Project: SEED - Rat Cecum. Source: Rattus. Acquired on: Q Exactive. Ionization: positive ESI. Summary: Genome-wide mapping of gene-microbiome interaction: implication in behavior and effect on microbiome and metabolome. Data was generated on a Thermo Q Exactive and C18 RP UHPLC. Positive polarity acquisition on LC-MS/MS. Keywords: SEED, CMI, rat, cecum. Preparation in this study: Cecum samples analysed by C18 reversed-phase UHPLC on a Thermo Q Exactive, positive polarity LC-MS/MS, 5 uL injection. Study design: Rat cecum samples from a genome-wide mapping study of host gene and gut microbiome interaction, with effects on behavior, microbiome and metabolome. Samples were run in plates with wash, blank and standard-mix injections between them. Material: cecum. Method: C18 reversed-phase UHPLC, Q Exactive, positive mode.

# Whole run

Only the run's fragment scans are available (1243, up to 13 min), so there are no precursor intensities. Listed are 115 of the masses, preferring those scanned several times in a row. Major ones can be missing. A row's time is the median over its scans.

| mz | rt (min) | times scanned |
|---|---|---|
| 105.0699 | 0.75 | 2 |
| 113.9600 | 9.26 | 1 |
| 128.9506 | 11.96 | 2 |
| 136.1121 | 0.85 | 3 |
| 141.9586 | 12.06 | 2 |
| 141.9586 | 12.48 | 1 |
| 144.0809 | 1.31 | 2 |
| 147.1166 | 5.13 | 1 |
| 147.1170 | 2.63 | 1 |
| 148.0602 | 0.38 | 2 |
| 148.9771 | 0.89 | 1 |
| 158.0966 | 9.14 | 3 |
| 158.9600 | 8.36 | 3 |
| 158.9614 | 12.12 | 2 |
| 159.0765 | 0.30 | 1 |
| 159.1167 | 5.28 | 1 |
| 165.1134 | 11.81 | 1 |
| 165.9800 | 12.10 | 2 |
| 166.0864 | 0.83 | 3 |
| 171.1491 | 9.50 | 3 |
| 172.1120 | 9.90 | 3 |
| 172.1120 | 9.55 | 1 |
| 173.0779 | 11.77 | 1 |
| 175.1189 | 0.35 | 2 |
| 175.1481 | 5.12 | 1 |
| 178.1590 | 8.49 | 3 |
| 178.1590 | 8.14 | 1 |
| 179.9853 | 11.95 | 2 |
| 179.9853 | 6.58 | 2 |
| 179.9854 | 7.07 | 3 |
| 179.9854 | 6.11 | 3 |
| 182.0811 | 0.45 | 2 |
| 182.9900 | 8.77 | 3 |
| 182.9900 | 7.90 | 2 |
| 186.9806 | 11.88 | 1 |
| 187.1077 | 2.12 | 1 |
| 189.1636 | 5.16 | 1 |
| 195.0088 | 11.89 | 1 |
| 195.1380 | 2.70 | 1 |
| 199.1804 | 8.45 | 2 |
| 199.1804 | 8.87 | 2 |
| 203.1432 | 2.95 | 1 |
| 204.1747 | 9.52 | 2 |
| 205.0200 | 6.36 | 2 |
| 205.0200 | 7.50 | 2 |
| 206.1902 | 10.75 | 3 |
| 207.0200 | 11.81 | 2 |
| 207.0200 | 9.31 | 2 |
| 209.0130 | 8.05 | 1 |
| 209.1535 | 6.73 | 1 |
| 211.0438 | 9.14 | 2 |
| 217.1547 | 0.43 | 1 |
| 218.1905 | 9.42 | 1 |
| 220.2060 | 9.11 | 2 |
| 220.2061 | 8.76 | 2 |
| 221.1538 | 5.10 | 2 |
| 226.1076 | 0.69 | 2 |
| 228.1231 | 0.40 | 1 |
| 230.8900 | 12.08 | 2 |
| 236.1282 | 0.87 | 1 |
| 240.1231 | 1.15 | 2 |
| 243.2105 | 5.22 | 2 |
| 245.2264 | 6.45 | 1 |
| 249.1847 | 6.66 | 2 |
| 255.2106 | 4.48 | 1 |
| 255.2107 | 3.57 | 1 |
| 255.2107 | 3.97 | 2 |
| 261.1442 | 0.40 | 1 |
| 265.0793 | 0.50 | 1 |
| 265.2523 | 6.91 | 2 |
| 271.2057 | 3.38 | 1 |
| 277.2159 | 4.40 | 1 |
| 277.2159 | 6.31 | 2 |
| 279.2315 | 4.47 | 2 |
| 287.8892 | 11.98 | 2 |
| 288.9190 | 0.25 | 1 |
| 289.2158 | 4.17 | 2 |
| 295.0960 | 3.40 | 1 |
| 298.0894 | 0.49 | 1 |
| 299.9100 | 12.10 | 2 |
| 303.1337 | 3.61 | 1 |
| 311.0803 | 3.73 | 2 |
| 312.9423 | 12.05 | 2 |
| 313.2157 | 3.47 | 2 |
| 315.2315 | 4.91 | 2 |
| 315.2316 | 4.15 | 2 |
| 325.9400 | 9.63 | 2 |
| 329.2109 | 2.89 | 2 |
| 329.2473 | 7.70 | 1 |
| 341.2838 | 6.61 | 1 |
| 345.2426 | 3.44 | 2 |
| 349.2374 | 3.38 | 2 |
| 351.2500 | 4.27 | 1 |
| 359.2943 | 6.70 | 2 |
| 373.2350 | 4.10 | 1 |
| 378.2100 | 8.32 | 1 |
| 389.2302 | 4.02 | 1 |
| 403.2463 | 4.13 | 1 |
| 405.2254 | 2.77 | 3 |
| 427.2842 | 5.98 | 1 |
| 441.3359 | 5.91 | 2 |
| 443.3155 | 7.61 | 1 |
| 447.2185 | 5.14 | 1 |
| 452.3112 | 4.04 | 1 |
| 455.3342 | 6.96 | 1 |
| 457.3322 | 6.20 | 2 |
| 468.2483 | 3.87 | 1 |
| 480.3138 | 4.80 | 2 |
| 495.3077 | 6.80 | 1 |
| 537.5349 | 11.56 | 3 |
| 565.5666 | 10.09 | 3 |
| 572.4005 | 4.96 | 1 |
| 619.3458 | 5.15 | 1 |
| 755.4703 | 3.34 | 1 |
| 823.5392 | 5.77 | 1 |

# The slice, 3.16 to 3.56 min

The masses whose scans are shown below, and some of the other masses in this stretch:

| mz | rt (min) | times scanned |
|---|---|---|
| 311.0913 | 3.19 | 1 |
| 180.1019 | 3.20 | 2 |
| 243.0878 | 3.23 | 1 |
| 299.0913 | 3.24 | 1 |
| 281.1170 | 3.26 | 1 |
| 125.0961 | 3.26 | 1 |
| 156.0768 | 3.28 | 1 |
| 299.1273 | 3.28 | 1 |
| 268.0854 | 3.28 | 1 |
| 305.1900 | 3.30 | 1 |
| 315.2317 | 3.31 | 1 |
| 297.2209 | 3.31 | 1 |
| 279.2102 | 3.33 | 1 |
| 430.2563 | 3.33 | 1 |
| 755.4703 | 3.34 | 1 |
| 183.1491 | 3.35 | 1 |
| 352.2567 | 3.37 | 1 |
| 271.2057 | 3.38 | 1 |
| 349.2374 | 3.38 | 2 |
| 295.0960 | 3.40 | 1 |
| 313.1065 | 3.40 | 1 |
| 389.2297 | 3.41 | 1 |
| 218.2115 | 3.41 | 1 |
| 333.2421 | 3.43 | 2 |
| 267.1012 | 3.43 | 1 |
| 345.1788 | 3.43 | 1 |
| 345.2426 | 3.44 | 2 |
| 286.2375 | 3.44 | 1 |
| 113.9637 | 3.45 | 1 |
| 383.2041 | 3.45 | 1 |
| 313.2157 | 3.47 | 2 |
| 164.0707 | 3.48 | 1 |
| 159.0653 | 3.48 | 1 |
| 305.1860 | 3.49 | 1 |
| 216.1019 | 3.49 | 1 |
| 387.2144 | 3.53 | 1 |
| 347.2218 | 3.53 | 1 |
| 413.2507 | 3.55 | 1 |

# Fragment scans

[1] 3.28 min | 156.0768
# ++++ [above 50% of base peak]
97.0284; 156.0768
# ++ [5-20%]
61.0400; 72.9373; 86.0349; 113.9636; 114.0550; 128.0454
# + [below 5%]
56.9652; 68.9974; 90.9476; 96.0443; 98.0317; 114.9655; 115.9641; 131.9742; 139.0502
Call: Best ion formula, uncertain: C6H10N3O2+. Estimated probability 0.77.
Peak assignments:
- 156.0768 = precursor
- 139.0502 = C6H7N2O2+
- 128.0454 = C4H6N3O2+
- 114.0550 = C5H8NO2+
- 97.0284 = C5H5O2+

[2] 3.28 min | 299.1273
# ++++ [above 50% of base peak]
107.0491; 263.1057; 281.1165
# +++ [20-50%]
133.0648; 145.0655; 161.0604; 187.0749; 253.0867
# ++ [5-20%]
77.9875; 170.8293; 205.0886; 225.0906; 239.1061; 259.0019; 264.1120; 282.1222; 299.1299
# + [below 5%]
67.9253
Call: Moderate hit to Enterolactone, O=C1OCC(Cc2cccc(O)c2)C1Cc1cccc(O)c1; C18H18O4 as [M+H]+. The formula is firmer than the structure. Class: Furanoid lignans.
Peak assignments:
- 299.1299 = precursor
- 281.1165 = C18H17O3+
- 263.1057 = C18H15O2+
- 239.1061 = C16H15O2+
- 187.0749 = C12H11O2+
- 161.0604 = C10H9O2+
- 145.0655 = C10H9O+
- 133.0648 = C9H9O+
- 107.0491 = C7H7O+

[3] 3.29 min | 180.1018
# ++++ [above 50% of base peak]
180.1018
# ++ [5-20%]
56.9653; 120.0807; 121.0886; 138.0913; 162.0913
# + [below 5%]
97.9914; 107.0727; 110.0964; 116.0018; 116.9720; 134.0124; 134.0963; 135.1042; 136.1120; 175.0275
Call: The ion is C10H14NO2+. Estimated probability 0.99.
Peak assignments:
- 180.1018 = precursor
- 162.0913 = C10H12NO+
- 138.0913 = C8H12NO+
- 136.1120 = C9H14N+
- 134.0963 = C9H12N+
- 121.0886 = C8H11N+•
- 120.0807 = C8H10N+
- 110.0964 = C7H12N+

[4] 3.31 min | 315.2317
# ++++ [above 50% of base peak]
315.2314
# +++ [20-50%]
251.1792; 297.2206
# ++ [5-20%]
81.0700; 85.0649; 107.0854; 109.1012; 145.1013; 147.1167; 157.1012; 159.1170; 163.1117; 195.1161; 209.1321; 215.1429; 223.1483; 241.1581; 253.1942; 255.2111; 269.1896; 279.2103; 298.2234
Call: The ion is C21H31O2+. Estimated probability 1.00. Likely class: Steroids and steroid derivatives.
Peak assignments:
- 315.2314 = precursor
- 297.2206 = C21H29O+
- 279.2103 = C21H27+
- 269.1896 = C19H25O+
- 255.2111 = C19H27+
- 253.1942 = C19H25+
- 251.1792 = C19H23+
- 241.1581 = C17H21O+
- 215.1429 = C15H19O+
- 163.1117 = C11H15O+
- 159.1170 = C12H15+
- 157.1012 = C12H13+
- 147.1167 = C11H15+
- 145.1013 = C11H13+
- 109.1012 = C8H13+
- 107.0854 = C8H11+
- 85.0649 = C5H9O+
- 81.0700 = C6H9+

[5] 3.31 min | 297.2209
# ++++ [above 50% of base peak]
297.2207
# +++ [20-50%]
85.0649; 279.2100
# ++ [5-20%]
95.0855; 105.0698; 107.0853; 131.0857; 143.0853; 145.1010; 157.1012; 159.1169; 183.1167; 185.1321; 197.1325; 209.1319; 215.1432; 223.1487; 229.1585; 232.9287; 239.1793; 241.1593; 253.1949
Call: The ion is C21H29O+. Estimated probability 0.96. Likely class: Steroids and steroid derivatives.
Peak assignments:
- 297.2207 = precursor
- 279.2100 = C21H27+
- 253.1949 = C19H25+
- 241.1593 = C17H21O+
- 239.1793 = C18H23+
- 229.1585 = C16H21O+
- 223.1487 = C17H19+
- 215.1432 = C15H19O+
- 209.1319 = C16H17+
- 197.1325 = C15H17+
- 185.1321 = C14H17+
- 183.1167 = C14H15+
- 159.1169 = C12H15+
- 157.1012 = C12H13+
- 145.1010 = C11H13+
- 143.0853 = C11H11+
- 131.0857 = C10H11+
- 107.0853 = C8H11+
- 105.0698 = C8H9+
- 95.0855 = C7H11+
- 85.0649 = C5H9O+

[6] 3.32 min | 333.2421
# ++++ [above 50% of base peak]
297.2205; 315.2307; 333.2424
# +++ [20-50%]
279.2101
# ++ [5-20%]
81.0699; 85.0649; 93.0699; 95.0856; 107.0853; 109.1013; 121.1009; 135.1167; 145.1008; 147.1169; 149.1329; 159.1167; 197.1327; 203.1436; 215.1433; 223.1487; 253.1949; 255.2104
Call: The ion is C21H33O3+. Estimated probability 1.00. Likely class: Steroids and steroid derivatives.
Peak assignments:
- 333.2424 = precursor
- 315.2307 = C21H31O2+
- 297.2205 = C21H29O+
- 279.2101 = C21H27+
- 255.2104 = C19H27+
- 253.1949 = C19H25+
- 215.1433 = C15H19O+
- 203.1436 = C14H19O+
- 159.1167 = C12H15+
- 149.1329 = C11H17+
- 147.1169 = C11H15+
- 145.1008 = C11H13+
- 135.1167 = C10H15+
- 121.1009 = C9H13+
- 109.1013 = C8H13+
- 107.0853 = C8H11+
- 95.0856 = C7H11+
- 93.0699 = C7H9+
- 85.0649 = C5H9O+
- 81.0699 = C6H9+

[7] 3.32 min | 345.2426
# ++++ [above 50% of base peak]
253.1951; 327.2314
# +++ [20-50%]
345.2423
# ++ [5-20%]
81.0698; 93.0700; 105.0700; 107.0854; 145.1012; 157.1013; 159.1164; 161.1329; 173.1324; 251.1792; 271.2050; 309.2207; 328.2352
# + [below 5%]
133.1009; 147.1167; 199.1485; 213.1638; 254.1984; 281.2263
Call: The ion is C22H33O3+. Estimated probability 0.99. Likely class: Steroids and steroid derivatives.
Chance of each structure:
- Vespertilin, CC1C(=O)OC2CC3C4CC=C5CC(O)CCC5(C)C4CCC3(C)C21 as [M+H]+: 0.08
- CC12CCC(O)CC1=CCC1C2CCC2(C)C1CCC21CCC(=O)O1 as [M+H]+: 0.07
- Dinoravicholic acid, CC(C(=O)O)C1C(O)CC2C3C(O)CC4CC(O)CCC4(C)C3CCC21C as [M+H-2H2O]+: 0.07
- Bisnorcholic acid, CC(C(=O)O)C1CCC2C3C(O)CC4CC(O)CCC4(C)C3CC(O)C12C as [M+H-2H2O]+: 0.04
- none of these: 0.74
Peak assignments:
- 345.2423 = precursor
- 327.2314 = C22H31O2+
- 309.2207 = C22H29O+
- 271.2050 = C19H27O+
- 253.1951 = C19H25+
- 251.1792 = C19H23+
- 199.1485 = C15H19+
- 173.1324 = C13H17+
- 161.1329 = C12H17+
- 159.1164 = C12H15+
- 157.1013 = C12H13+
- 147.1167 = C11H15+
- 145.1012 = C11H13+
- 107.0854 = C8H11+
- 105.0700 = C8H9+
- 93.0700 = C7H9+
- 81.0698 = C6H9+

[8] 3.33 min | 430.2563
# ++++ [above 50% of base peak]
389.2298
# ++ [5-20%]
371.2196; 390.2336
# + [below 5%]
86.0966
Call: Best ion formula, uncertain: C23H37NNaO5+. This ion alone may not settle the call. Estimated probability 0.74.
Peak assignments:
- 389.2298 = C21H34NaO5+
- 371.2196 = C21H32NaO4+

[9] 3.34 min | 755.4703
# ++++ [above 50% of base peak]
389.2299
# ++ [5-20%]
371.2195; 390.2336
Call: The ion is C42H68NaO10+. Estimated probability 0.95. Likely class: Fatty Acyls.
Peak assignments:
- 389.2299 = C21H34NaO5+
- 371.2195 = C21H32NaO4+

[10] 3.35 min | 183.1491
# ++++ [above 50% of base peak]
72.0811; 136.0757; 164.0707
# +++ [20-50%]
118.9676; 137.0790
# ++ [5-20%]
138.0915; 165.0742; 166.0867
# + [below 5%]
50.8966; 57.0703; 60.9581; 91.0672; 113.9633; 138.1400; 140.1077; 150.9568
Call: The ion is C10H19N2O+. Some main peaks are unassigned, so the spectrum may be mixed.

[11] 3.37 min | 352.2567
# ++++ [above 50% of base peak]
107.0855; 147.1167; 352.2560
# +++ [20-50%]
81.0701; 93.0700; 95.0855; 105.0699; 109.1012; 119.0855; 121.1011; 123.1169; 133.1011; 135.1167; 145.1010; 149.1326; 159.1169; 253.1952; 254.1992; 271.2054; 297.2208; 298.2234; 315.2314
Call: Small ions: 149.1326 C11H17+, 147.1167 C11H15+, 145.1010 C11H13+, 135.1167 C10H15+, 133.1011 C10H13+, 123.1169 C9H15+, 121.1011 C9H13+, 119.0855 C9H11+, 109.1012 C8H13+, 107.0855 C8H11+, 105.0699 C8H9+, 95.0855 C7H11+, 93.0700 C7H9+, 81.0701 C6H9+.

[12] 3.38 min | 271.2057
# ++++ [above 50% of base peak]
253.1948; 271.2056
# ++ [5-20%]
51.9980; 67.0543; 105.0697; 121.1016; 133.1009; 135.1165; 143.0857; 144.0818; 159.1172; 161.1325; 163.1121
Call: The ion is C19H27O+. Estimated probability 0.99. Likely class: Steroids and steroid derivatives.
Peak assignments:
- 271.2056 = precursor
- 253.1948 = C19H25+
- 163.1121 = C11H15O+
- 161.1325 = C12H17+
- 159.1172 = C12H15+
- 143.0857 = C11H11+
- 135.1165 = C10H15+
- 133.1009 = C10H13+
- 121.1016 = C9H13+
- 105.0697 = C8H9+
- 67.0543 = C5H7+

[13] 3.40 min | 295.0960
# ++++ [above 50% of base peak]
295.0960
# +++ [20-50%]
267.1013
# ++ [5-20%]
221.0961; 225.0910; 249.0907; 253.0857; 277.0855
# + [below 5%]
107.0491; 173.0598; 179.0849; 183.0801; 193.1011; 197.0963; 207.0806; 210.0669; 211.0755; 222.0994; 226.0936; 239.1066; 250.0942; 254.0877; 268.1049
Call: The ion is C18H15O4+. Estimated probability 1.00.
Peak assignments:
- 295.0960 = precursor
- 277.0855 = C18H13O3+
- 267.1013 = C17H15O3+
- 253.0857 = C16H13O3+
- 249.0907 = C17H13O2+
- 239.1066 = C16H15O2+
- 225.0910 = C15H13O2+
- 221.0961 = C16H13O+
- 211.0755 = C14H11O2+
- 207.0806 = C15H11O+
- 107.0491 = C7H7O+

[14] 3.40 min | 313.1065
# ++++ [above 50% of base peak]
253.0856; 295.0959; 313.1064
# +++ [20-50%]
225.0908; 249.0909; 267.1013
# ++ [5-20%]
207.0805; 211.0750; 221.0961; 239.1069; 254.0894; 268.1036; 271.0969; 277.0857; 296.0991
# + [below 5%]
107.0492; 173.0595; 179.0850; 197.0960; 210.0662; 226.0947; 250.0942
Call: C18H17O5+; most likely C18H16O5 as [M+H]+. No structure assigned. Estimated probability 0.90.
Peak assignments:
- 313.1064 = precursor
- 295.0959 = C18H15O4+
- 277.0857 = C18H13O3+
- 271.0969 = C16H15O4+
- 267.1013 = C17H15O3+
- 253.0856 = C16H13O3+
- 249.0909 = C17H13O2+
- 239.1069 = C16H15O2+
- 225.0908 = C15H13O2+
- 221.0961 = C16H13O+
- 211.0750 = C14H11O2+
- 207.0805 = C15H11O+

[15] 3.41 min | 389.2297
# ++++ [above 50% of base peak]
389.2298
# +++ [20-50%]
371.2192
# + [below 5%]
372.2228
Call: Tentatively Arbaprostil, CCCCCC(C)(O)C=CC1C(O)CC(=O)C1CC=CCCCC(=O)O (C21H34O5, [M+Na]+). Estimated probability 0.65. Likely class: Fatty Acyls.
Chance of each structure for C21H34O5 [M+Na]+:
- Arbaprostil, CCCCCC(C)(O)C=CC1C(O)CC(=O)C1CC=CCCCC(=O)O: 0.65
- Prostaglandin E2 methyl ester, CCCCCC(O)C=CC1C(O)CC(=O)C1CC=CCCCC(=O)OC: 0.04
- CCCCCC(O)C=CC1C(CCCCCCC(=O)O)=C(C=O)CC1O: 0.03
- none of these: 0.28
Peak assignments:
- 389.2298 = precursor
- 371.2192 = C21H32NaO4+

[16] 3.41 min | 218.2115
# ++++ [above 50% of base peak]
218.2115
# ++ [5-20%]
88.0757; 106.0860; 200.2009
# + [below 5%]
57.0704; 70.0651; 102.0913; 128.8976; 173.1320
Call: Tentatively 2-[2-hydroxyethyl(octyl)amino]ethanol, CCCCCCCCN(CCO)CCO (C12H27NO2, [M+H]+). Estimated probability 0.58. Likely class: Organonitrogen compounds.
Chance of each structure:
- 2-[2-hydroxyethyl(octyl)amino]ethanol, CCCCCCCCN(CCO)CCO as [M+H]+: 0.58
- Dodecanoic acid, CCCCCCCCCCCC(=O)O as [M+NH4]+: 0.07
- none of these: 0.35
Peak assignments:
- 218.2115 = precursor
- 200.2009 = C12H26NO+
- 106.0860 = C4H12NO2+
- 102.0913 = C5H12NO+
- 88.0757 = C4H10NO+
- 70.0651 = C4H8N+
- 57.0704 = C4H9+

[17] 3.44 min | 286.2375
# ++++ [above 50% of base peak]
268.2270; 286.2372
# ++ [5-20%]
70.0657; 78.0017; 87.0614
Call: C16H32NO3+; most likely C16H31NO3 as [M+H]+. No structure assigned. Estimated probability 0.71.
Peak assignments:
- 286.2372 = precursor
- 268.2270 = C16H30NO2+
- 70.0657 = C4H8N+

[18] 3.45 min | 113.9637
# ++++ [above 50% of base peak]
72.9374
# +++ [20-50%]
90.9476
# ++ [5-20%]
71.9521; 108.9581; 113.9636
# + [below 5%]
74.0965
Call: Reads as inorganic or metal-containing ion. Estimated probability 0.80.

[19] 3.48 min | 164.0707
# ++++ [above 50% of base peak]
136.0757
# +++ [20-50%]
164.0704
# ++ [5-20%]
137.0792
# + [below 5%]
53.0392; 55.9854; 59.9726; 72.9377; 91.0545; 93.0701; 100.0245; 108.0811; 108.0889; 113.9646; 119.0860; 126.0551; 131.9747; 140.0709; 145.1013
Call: The ion is C9H10NO2+. A better scan would help confirm this. Estimated probability 0.96.
Chance of each structure for C9H11NO3 [M+H-H2O]+:
- Tyrosine, NC(Cc1ccc(O)cc1)C(=O)O: 0.13
- 2-(2-imino-6-oxocyclohexylidene)propanoic acid, CC(C(=O)O)=C1C(=N)CCCC1=O: 0.05
- CC(=O)c1c(CO)cnc(C)c1O: 0.04
- 3-Hydroxyphenylalanine, NC(Cc1cccc(O)c1)C(=O)O: 0.03
- none of these: 0.75
Peak assignments:
- 164.0704 = precursor
- 136.0757 = C8H10NO+

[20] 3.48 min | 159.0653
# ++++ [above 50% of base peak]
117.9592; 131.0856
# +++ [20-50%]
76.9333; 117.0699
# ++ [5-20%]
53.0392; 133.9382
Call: Best ion formula, uncertain: C7H11O4+. A better scan would help confirm this.

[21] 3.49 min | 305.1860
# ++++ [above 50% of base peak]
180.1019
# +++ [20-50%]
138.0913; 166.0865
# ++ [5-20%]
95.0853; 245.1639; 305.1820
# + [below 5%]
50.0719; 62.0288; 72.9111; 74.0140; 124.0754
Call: The ion is C17H25N2O3+. Estimated probability 0.98.
Peak assignments:
- 245.1639 = C15H21N2O+
- 180.1019 = C10H14NO2+
- 166.0865 = C9H12NO2+
- 138.0913 = C8H12NO+
- 124.0754 = C7H10NO+
- 95.0853 = C7H11+

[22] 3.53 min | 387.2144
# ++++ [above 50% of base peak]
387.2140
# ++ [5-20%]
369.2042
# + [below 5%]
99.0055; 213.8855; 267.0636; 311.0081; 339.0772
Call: Best ion formula, uncertain: C21H32NaO5+. Estimated probability 0.86.
Peak assignments:
- 387.2140 = precursor
- 369.2042 = C21H30NaO4+
- 99.0055 = C2H4NaO3+

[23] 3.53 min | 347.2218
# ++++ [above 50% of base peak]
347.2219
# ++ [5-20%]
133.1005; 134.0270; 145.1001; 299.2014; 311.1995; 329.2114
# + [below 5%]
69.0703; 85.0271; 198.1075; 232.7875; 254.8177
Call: The ion is C21H31O4+. Estimated probability 1.00. Likely class: Steroids and steroid derivatives.
Peak assignments:
- 347.2219 = precursor
- 329.2114 = C21H29O3+
- 311.1995 = C21H27O2+
- 299.2014 = C20H27O2+
- 133.1005 = C10H13+
- 69.0703 = C5H9+

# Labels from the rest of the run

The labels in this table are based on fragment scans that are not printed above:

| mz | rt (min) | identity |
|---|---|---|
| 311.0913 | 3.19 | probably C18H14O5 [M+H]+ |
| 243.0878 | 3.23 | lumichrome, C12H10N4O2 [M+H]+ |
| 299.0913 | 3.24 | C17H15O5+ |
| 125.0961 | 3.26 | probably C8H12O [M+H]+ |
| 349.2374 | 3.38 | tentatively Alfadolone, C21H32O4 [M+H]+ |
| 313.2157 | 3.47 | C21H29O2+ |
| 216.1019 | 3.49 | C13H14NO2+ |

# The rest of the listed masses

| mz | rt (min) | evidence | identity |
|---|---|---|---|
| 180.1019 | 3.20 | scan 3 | C10H14NO2+ |
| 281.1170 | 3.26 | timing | probably [M+H-H2O]+ of the molecule that gives 299.1273 (tentatively Enterolactone or an isomer) |
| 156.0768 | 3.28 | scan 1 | tentatively C6H10N3O2+ |
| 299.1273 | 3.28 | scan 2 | tentatively Enterolactone or an isomer, C18H18O4 [M+H]+ |
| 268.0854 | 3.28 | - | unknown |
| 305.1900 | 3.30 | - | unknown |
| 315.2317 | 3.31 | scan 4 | C21H31O2+ |
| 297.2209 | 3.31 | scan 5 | C21H29O+ |
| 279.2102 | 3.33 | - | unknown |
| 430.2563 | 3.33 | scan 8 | tentatively C23H37NNaO5+ |
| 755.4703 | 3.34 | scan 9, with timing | probably [2M+Na]+ of the molecule that gives 389.2297 (tentatively Arbaprostil) |
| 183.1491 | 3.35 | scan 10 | probably C10H19N2O+ (the spectrum may be mixed) |
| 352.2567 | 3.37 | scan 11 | unknown |
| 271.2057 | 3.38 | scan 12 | C19H27O+ |
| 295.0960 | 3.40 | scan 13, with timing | probably [M+H-H2O]+ of the molecule that gives 313.1065 (C18H16O5) |
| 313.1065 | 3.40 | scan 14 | probably C18H16O5 [M+H]+ |
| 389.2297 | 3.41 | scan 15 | tentatively Arbaprostil, C21H34O5 [M+Na]+ |
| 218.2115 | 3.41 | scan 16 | tentatively 2-[2-hydroxyethyl(octyl)amino]ethanol, C12H27NO2 [M+H]+, usually a lab contaminant |
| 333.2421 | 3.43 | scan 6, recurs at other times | C21H33O3+ (perhaps background, or a peak's tail) |
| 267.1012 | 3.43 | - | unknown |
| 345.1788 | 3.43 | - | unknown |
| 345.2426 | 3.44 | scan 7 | C22H33O3+ |
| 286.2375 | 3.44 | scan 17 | probably C16H31NO3 [M+H]+ |
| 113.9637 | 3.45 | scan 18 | probably an inorganic or metal-containing ion |
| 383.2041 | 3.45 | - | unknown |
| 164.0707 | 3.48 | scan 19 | probably C9H10NO2+ |
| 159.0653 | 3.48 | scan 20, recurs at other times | tentatively C7H11O4+ (perhaps background, or a peak's tail) |
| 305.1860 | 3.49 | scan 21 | C17H25N2O3+ |
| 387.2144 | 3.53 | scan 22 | tentatively C21H32NaO5+ |
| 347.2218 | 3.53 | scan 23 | C21H31O4+ |
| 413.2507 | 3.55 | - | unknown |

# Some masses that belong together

- At 3.28 min, 2 masses probably come from one molecule, tentatively Enterolactone or an isomer (C18H18O4): 299.1273 [M+H]+ and 281.1170 [M+H-H2O]+.
- At 3.40 min, 2 masses probably come from one molecule, C18H16O5: 313.1065 [M+H]+ and 295.0960 [M+H-H2O]+.
- At 3.41 min, 2 masses probably come from one molecule, tentatively Arbaprostil (C21H34O5): 389.2297 [M+Na]+ and 755.4703 [2M+Na]+.